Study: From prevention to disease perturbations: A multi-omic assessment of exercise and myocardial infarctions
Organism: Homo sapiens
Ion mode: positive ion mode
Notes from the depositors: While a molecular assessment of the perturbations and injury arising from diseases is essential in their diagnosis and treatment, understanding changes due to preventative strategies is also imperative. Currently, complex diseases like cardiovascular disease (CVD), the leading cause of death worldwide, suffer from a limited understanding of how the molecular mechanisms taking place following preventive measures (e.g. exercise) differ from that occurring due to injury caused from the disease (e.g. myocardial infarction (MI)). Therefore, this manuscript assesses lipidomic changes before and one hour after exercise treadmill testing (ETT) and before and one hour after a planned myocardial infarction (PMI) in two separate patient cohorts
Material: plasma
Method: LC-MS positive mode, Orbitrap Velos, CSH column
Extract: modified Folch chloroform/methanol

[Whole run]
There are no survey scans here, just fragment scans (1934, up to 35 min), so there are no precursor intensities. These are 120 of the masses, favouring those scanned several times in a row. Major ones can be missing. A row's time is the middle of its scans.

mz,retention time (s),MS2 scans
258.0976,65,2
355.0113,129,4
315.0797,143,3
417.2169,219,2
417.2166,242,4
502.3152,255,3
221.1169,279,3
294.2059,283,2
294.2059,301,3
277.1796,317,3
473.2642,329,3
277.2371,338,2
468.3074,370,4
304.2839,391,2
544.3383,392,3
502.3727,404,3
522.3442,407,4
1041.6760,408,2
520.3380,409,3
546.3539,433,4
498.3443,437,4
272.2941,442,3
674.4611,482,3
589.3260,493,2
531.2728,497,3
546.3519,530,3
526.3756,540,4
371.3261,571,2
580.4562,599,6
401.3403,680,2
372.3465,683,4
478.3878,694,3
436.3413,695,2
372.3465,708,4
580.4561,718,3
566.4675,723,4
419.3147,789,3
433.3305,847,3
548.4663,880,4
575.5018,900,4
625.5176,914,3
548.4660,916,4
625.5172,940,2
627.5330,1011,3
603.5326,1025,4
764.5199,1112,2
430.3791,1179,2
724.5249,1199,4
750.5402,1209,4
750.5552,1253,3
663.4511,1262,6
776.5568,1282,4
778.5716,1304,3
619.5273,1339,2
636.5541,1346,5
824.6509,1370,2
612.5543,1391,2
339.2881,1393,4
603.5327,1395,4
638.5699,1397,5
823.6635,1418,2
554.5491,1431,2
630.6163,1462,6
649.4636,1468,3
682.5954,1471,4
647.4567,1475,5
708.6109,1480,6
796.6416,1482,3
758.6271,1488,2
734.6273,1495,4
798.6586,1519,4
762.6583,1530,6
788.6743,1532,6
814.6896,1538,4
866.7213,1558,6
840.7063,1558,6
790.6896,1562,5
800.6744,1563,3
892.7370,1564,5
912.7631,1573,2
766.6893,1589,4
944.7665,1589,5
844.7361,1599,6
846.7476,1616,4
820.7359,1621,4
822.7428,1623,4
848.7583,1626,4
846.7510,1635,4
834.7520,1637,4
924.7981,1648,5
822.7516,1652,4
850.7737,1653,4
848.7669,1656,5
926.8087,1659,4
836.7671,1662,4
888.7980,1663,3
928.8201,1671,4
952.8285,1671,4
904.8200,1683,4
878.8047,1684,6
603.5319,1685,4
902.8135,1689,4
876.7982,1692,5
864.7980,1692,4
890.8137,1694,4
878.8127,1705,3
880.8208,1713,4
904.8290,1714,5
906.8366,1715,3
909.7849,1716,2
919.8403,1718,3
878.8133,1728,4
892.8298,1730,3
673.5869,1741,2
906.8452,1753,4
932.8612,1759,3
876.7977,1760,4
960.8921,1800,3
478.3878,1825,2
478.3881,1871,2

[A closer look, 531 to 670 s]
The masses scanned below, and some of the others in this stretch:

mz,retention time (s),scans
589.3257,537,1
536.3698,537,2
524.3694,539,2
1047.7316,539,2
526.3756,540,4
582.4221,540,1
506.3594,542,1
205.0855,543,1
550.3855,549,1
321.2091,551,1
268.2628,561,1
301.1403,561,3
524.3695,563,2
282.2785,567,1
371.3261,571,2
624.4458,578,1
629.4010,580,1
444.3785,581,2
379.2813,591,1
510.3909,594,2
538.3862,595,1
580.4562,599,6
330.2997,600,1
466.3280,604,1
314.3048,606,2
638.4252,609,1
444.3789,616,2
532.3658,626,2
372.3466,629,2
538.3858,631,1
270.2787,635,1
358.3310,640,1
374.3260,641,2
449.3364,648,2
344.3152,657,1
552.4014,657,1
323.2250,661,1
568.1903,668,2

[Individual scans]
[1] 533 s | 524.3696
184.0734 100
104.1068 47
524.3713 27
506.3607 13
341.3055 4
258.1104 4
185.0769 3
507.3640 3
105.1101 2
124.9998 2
[M+H]+ of LPC 18:0, C26H54NO7P (rule-based lipid annotation). The spectrum gives chain length, not branching or attachment site.
Fragment ions: 524.3713 C26H55NO7P+ precursor | 506.3607 C26H53NO6P+ | 184.0734 C5H15NO4P+ | 104.1068 C5H14NO+

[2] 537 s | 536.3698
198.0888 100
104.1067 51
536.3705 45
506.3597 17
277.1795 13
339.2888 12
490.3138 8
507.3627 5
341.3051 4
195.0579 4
Probably LPC 19:1 or its isomer PC O-19:1, C27H54NO7P, as [M+H]+. Confidence 0.80.
Fragment ions: 536.3705 C27H55NO7P+ precursor | 506.3597 C26H53NO6P+ | 341.3051 C21H41O3+ | 339.2888 C21H39O3+ | 277.1795 C17H25O3+ | 198.0888 C6H17NO4P+ | 104.1067 C5H14NO+

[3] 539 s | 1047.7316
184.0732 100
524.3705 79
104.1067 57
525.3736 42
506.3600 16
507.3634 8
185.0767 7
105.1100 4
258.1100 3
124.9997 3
Comes out with scan 1, and together they fit one molecule, C26H54NO7P, as [M+H]+ there and [2M+H]+ here. That would make the ion C52H109N2O14P2+.
Fragment ions: 184.0732 C5H15NO4P+ | 104.1067 C5H14NO+

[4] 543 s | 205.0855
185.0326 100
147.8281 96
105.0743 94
Ion formula probably C12H13O3+. This scan alone may not settle the call.

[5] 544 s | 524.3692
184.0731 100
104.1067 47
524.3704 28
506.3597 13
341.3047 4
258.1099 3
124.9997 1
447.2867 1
Lipid: LPC 18:0 (C26H54NO7P, [M+H]+). Branching and the place of the chain on the backbone are not determined.
Fragment ions: 524.3704 C26H55NO7P+ precursor | 506.3597 C26H53NO6P+ | 184.0731 C5H15NO4P+ | 104.1067 C5H14NO+

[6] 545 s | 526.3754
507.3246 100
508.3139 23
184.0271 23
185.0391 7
Ion formula probably C26H55NO7P+. What was isolated is the M+2 isotope of that ion.

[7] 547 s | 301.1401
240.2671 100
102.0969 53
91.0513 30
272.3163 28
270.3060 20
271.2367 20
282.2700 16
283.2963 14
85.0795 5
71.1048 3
Ion formula probably C16H22NaO4+. This scan alone may not settle the call. Much of the strong signal is not assigned to this ion.

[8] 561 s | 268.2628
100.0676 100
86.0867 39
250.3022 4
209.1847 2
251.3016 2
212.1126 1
Ion formula probably C17H34NO+. This scan alone may not settle the call.

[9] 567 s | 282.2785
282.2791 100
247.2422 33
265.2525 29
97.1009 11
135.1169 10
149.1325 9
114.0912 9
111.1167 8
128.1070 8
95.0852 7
A weak lead: FA 18:1 amide, C18H35NO, [M+H]+. Confidence 0.61.
Fragment ions: 282.2791 C18H36NO+ precursor | 265.2525 C18H33O+ | 247.2422 C18H31+ | 149.1325 C11H17+ | 135.1169 C10H15+ | 128.1070 C7H14NO+ | 114.0912 C6H12NO+ | 111.1167 C8H15+ | 97.1009 C7H13+ | 95.0852 C7H11+

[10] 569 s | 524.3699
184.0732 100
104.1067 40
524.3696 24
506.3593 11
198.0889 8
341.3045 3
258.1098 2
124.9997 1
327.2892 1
lysophosphatidylcholine; LPC 18:0; C26H54NO7P; [M+H]+. The spectrum gives chain length, not branching or attachment site.
Fragment ions: 524.3696 C26H55NO7P+ precursor | 506.3593 C26H53NO6P+ | 198.0889 C6H17NO4P+ | 184.0732 C5H15NO4P+ | 104.1067 C5H14NO+

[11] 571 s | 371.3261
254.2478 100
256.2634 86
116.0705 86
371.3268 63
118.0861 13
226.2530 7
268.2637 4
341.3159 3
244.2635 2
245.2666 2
Ion formula C21H43N2O3+; adduct and structure open. Confidence 0.93.
Fragment ions: 371.3268 C21H43N2O3+ precursor | 268.2637 C17H34NO+ | 256.2634 C16H34NO+ | 254.2478 C16H32NO+ | 226.2530 C15H32N+ | 118.0861 C5H12NO2+ | 116.0705 C5H10NO2+

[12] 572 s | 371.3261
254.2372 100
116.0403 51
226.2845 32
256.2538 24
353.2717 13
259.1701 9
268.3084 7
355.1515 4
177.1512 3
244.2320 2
Ion formula C21H43N2O3+; adduct and structure open. This scan alone may not settle the call.

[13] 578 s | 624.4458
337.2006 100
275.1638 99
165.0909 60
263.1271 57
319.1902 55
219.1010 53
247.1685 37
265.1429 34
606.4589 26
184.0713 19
Ion formula probably C35H62NO8+. This scan alone may not settle the call. Confidence 0.74.
Fragment ions: 337.2006 C19H29O5+ | 319.1902 C19H27O4+ | 275.1638 C17H23O3+ | 265.1429 C15H21O4+ | 263.1271 C15H19O4+ | 247.1685 C16H23O2+ | 219.1010 C13H15O3+ | 165.0909 C10H13O2+

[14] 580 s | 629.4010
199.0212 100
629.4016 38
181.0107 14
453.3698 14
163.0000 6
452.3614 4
C35H58NaO8+; most likely C35H58O8 as [M+Na]+. No structure assigned. Confidence 0.95.
Fragment ions: 629.4016 C35H58NaO8+ precursor | 453.3698 C29H50NaO2+ | 199.0212 C6H8NaO6+ | 181.0107 C6H6NaO5+ | 163.0000 C6H4NaO4+
Chance of each structure for C35H58O8 [M+Na]+: Cc1c(C)c2c(c(C)c1OC1OC(C(=O)O)C(O)C(O)C1O)CCC(C)(CCCC(C)CCCC(C)CCCC(C)C)O2 (in silico) 0.14 | not listed 0.86

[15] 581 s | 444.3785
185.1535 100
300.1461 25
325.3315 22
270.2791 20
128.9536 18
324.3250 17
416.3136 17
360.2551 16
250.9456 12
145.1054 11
Ranked ion formulas (unconfirmed): C24H50N3O4+ 0.11.

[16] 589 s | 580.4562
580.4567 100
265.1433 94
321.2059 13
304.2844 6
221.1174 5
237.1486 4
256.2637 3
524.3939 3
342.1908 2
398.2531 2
Ion formula probably C34H62NO6+. This scan alone may not settle the call. Confidence 0.66.
Fragment ions: 580.4567 C34H62NO6+ precursor | 321.2059 C19H29O4+ | 304.2844 C17H38NO3+ | 265.1433 C15H21O4+ | 237.1486 C14H21O3+ | 221.1174 C13H17O3+

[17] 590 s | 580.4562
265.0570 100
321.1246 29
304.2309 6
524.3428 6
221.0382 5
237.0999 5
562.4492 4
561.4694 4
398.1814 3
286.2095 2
Ion formula probably C34H62NO6+. This scan alone may not settle the call.

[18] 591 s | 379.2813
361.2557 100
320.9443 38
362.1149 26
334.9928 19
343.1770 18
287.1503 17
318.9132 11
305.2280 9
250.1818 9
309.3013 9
Ion formula C21H40NaO4+; adduct and structure open. This ion alone may not settle the call.

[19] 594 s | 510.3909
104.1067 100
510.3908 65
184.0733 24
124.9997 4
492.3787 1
Probably LPC O-18:0, C26H56NO6P, as [M+H]+. Confidence 0.76.
Fragment ions: 510.3908 C26H57NO6P+ precursor | 184.0733 C5H15NO4P+ | 104.1067 C5H14NO+

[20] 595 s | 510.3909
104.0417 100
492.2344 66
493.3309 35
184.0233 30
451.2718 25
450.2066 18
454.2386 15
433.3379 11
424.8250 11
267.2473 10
Ion formula probably C26H57NO6P+. Much of the strong signal is not assigned to this ion.

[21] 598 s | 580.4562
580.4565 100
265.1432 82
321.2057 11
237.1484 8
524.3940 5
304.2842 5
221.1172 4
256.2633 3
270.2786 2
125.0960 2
Ion formula probably C34H62NO6+. This scan alone may not settle the call. Confidence 0.69.
Fragment ions: 580.4565 C34H62NO6+ precursor | 524.3940 C30H54NO6+ | 321.2057 C19H29O4+ | 304.2842 C17H38NO3+ | 265.1432 C15H21O4+ | 237.1484 C14H21O3+ | 221.1172 C13H17O3+

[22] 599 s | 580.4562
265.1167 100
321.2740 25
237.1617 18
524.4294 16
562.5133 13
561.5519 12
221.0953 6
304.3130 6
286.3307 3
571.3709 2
Ion formula probably C34H62NO6+. This scan alone may not settle the call. Much of the strong signal is not assigned to this ion.

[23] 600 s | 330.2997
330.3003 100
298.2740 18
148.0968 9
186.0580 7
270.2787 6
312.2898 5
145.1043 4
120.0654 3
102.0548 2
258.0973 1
Ion formula C19H40NO3+; adduct and structure open. Confidence 0.99.
Fragment ions: 330.3003 C19H40NO3+ precursor | 312.2898 C19H38NO2+ | 298.2740 C18H36NO2+ | 270.2787 C17H36NO+ | 148.0968 C6H14NO3+ | 120.0654 C4H10NO3+ | 102.0548 C4H8NO2+

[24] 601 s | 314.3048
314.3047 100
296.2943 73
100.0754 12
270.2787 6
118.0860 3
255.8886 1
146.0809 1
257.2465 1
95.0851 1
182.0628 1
C19H40NO2+; most likely C19H39NO2 as [M+H]+. No structure assigned. Confidence 0.88.
Fragment ions: 314.3047 C19H40NO2+ precursor | 296.2943 C19H38NO+ | 270.2787 C17H36NO+ | 118.0860 C5H12NO2+ | 100.0754 C5H10NO+

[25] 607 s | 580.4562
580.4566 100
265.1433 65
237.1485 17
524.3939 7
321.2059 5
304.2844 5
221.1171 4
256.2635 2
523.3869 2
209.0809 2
Ion formula probably C34H62NO6+. This scan alone may not settle the call. Confidence 0.68.
Fragment ions: 580.4566 C34H62NO6+ precursor | 524.3939 C30H54NO6+ | 321.2059 C19H29O4+ | 304.2844 C17H38NO3+ | 265.1433 C15H21O4+ | 237.1485 C14H21O3+ | 221.1171 C13H17O3+

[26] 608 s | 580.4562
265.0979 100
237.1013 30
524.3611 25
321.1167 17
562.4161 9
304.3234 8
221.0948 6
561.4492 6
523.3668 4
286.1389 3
Ion formula probably C34H62NO6+. This scan alone may not settle the call. Much of the strong signal is not assigned to this ion.

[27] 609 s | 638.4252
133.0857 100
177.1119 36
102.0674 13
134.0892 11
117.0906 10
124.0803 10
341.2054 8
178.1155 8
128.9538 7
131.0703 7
Ion formula probably C35H60NO9+. Confidence 0.52.
Fragment ions: 131.0703 C6H11O3+ | 117.0906 C6H13O2+

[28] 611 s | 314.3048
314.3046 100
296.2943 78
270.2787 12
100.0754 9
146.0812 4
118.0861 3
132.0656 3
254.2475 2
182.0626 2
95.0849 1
C19H40NO2+; most likely C19H39NO2 as [M+H]+. No structure assigned. Confidence 0.87.
Fragment ions: 314.3046 C19H40NO2+ precursor | 296.2943 C19H38NO+ | 270.2787 C17H36NO+ | 100.0754 C5H10NO+

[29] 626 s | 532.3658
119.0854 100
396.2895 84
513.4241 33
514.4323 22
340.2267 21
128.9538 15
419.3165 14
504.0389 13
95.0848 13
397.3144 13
Fragments with one fitting formula: 119.0854 C9H11+, 95.0848 C7H11+.

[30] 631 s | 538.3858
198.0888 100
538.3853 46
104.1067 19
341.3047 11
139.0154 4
C27H57NO7P+; most likely C27H56NO7P as [M+H]+. No structure assigned. Confidence 0.87. Class: Glycerophospholipids.
Fragment ions: 538.3853 C27H57NO7P+ precursor | 341.3047 C21H41O3+ | 198.0888 C6H17NO4P+ | 104.1067 C5H14NO+
Chance of each structure: CCCCCCCCCCCCCCCCOCC(COP(=O)([O-])OCCC[N+](C)(C)C)OC(C)=O as [M+H]+ 0.07 | CCCCCCCCCCCCCCCCOCC(COP(=O)(OC)OCC[N+](C)(C)C)OC(C)=O as [M]+ 0.04 | CCCCCCCCCCCCCCCCCC(=O)OCC(O)COP(=O)([O-])OCCC[N+](C)(C)C as [M+H]+ 0.04 | not listed 0.85

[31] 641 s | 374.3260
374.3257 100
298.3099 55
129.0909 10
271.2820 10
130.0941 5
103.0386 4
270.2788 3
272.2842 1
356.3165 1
Ion formula probably C21H44NO4+. Confidence 0.72.
Fragment ions: 374.3257 C21H44NO4+ precursor | 298.3099 C19H40NO+ | 270.2788 C17H36NO+ | 129.0909 C7H13O2+ | 103.0386 C4H7O3+

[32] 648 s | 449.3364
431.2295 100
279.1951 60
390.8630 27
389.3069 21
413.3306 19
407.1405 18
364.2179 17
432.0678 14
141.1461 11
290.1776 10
Ion formula probably C26H45N2O4+. This scan alone may not settle the call. Much of the strong signal is not assigned to this ion.

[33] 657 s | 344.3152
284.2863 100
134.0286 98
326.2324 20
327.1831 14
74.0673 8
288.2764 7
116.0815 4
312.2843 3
Ion formula probably C20H42NO3+.

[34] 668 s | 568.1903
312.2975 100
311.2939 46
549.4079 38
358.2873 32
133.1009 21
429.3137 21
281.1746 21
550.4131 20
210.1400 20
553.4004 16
Likely siloxane background ion. This scan alone may not settle the call. Confidence 0.93.

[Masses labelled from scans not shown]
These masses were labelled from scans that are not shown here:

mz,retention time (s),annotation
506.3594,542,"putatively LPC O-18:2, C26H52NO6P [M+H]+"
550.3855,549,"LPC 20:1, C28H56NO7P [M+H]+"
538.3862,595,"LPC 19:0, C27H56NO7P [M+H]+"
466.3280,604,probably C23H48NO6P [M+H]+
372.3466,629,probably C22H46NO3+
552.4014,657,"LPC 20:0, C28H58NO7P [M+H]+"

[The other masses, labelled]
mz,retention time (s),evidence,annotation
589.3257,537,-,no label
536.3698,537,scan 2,"likely LPC 19:1 or its isomer PC O-19:1, C27H54NO7P [M+H]+"
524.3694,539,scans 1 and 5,"LPC 18:0, C26H54NO7P [M+H]+"
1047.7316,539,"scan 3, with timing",probably [2M+H]+ of the molecule that gives 524.3694 (LPC 18:0)
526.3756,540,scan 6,perhaps an isotope peak of C26H55NO7P+
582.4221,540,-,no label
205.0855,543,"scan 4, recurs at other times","tentatively C12H13O3+ (perhaps background, or a peak's tail)"
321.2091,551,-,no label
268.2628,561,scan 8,tentatively C17H34NO+
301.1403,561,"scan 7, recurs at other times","tentatively C16H22NaO4+ (the spectrum may be mixed) (perhaps background, or a peak's tail)"
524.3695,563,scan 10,"LPC 18:0, C26H54NO7P [M+H]+"
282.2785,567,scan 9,"tentatively FA 18:1 amide, C18H35NO [M+H]+, usually a lab contaminant"
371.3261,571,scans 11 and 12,C21H43N2O3+
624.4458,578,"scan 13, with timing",probably [M+NH4]+ of the molecule that gives 629.4010 (C35H58O8)
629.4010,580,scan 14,probably C35H58O8 [M+Na]+
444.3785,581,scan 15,no label
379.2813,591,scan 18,probably C21H40NaO4+
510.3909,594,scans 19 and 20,"likely LPC O-18:0, C26H56NO6P [M+H]+"
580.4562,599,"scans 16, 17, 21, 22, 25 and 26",tentatively C34H62NO6+
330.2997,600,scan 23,C19H40NO3+
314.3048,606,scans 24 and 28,probably C19H39NO2 [M+H]+
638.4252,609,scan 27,tentatively C35H60NO9+
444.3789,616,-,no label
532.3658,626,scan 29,no label
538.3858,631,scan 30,probably C27H56NO7P [M+H]+
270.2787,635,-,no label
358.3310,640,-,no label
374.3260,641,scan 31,tentatively C21H44NO4+
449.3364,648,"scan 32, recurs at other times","tentatively C26H45N2O4+ (the spectrum may be mixed) (perhaps background, or a peak's tail)"
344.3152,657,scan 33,tentatively C20H42NO3+
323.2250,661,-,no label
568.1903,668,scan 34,probably a siloxane background ion

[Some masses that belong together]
- At 539 s, 2 masses probably come from one molecule, LPC 18:0 (C26H54NO7P): 524.3694 [M+H]+ and 1047.7316 [2M+H]+.
- At 580 s, 2 masses probably come from one molecule, C35H58O8: 629.4010 [M+Na]+ and 624.4458 [M+NH4]+.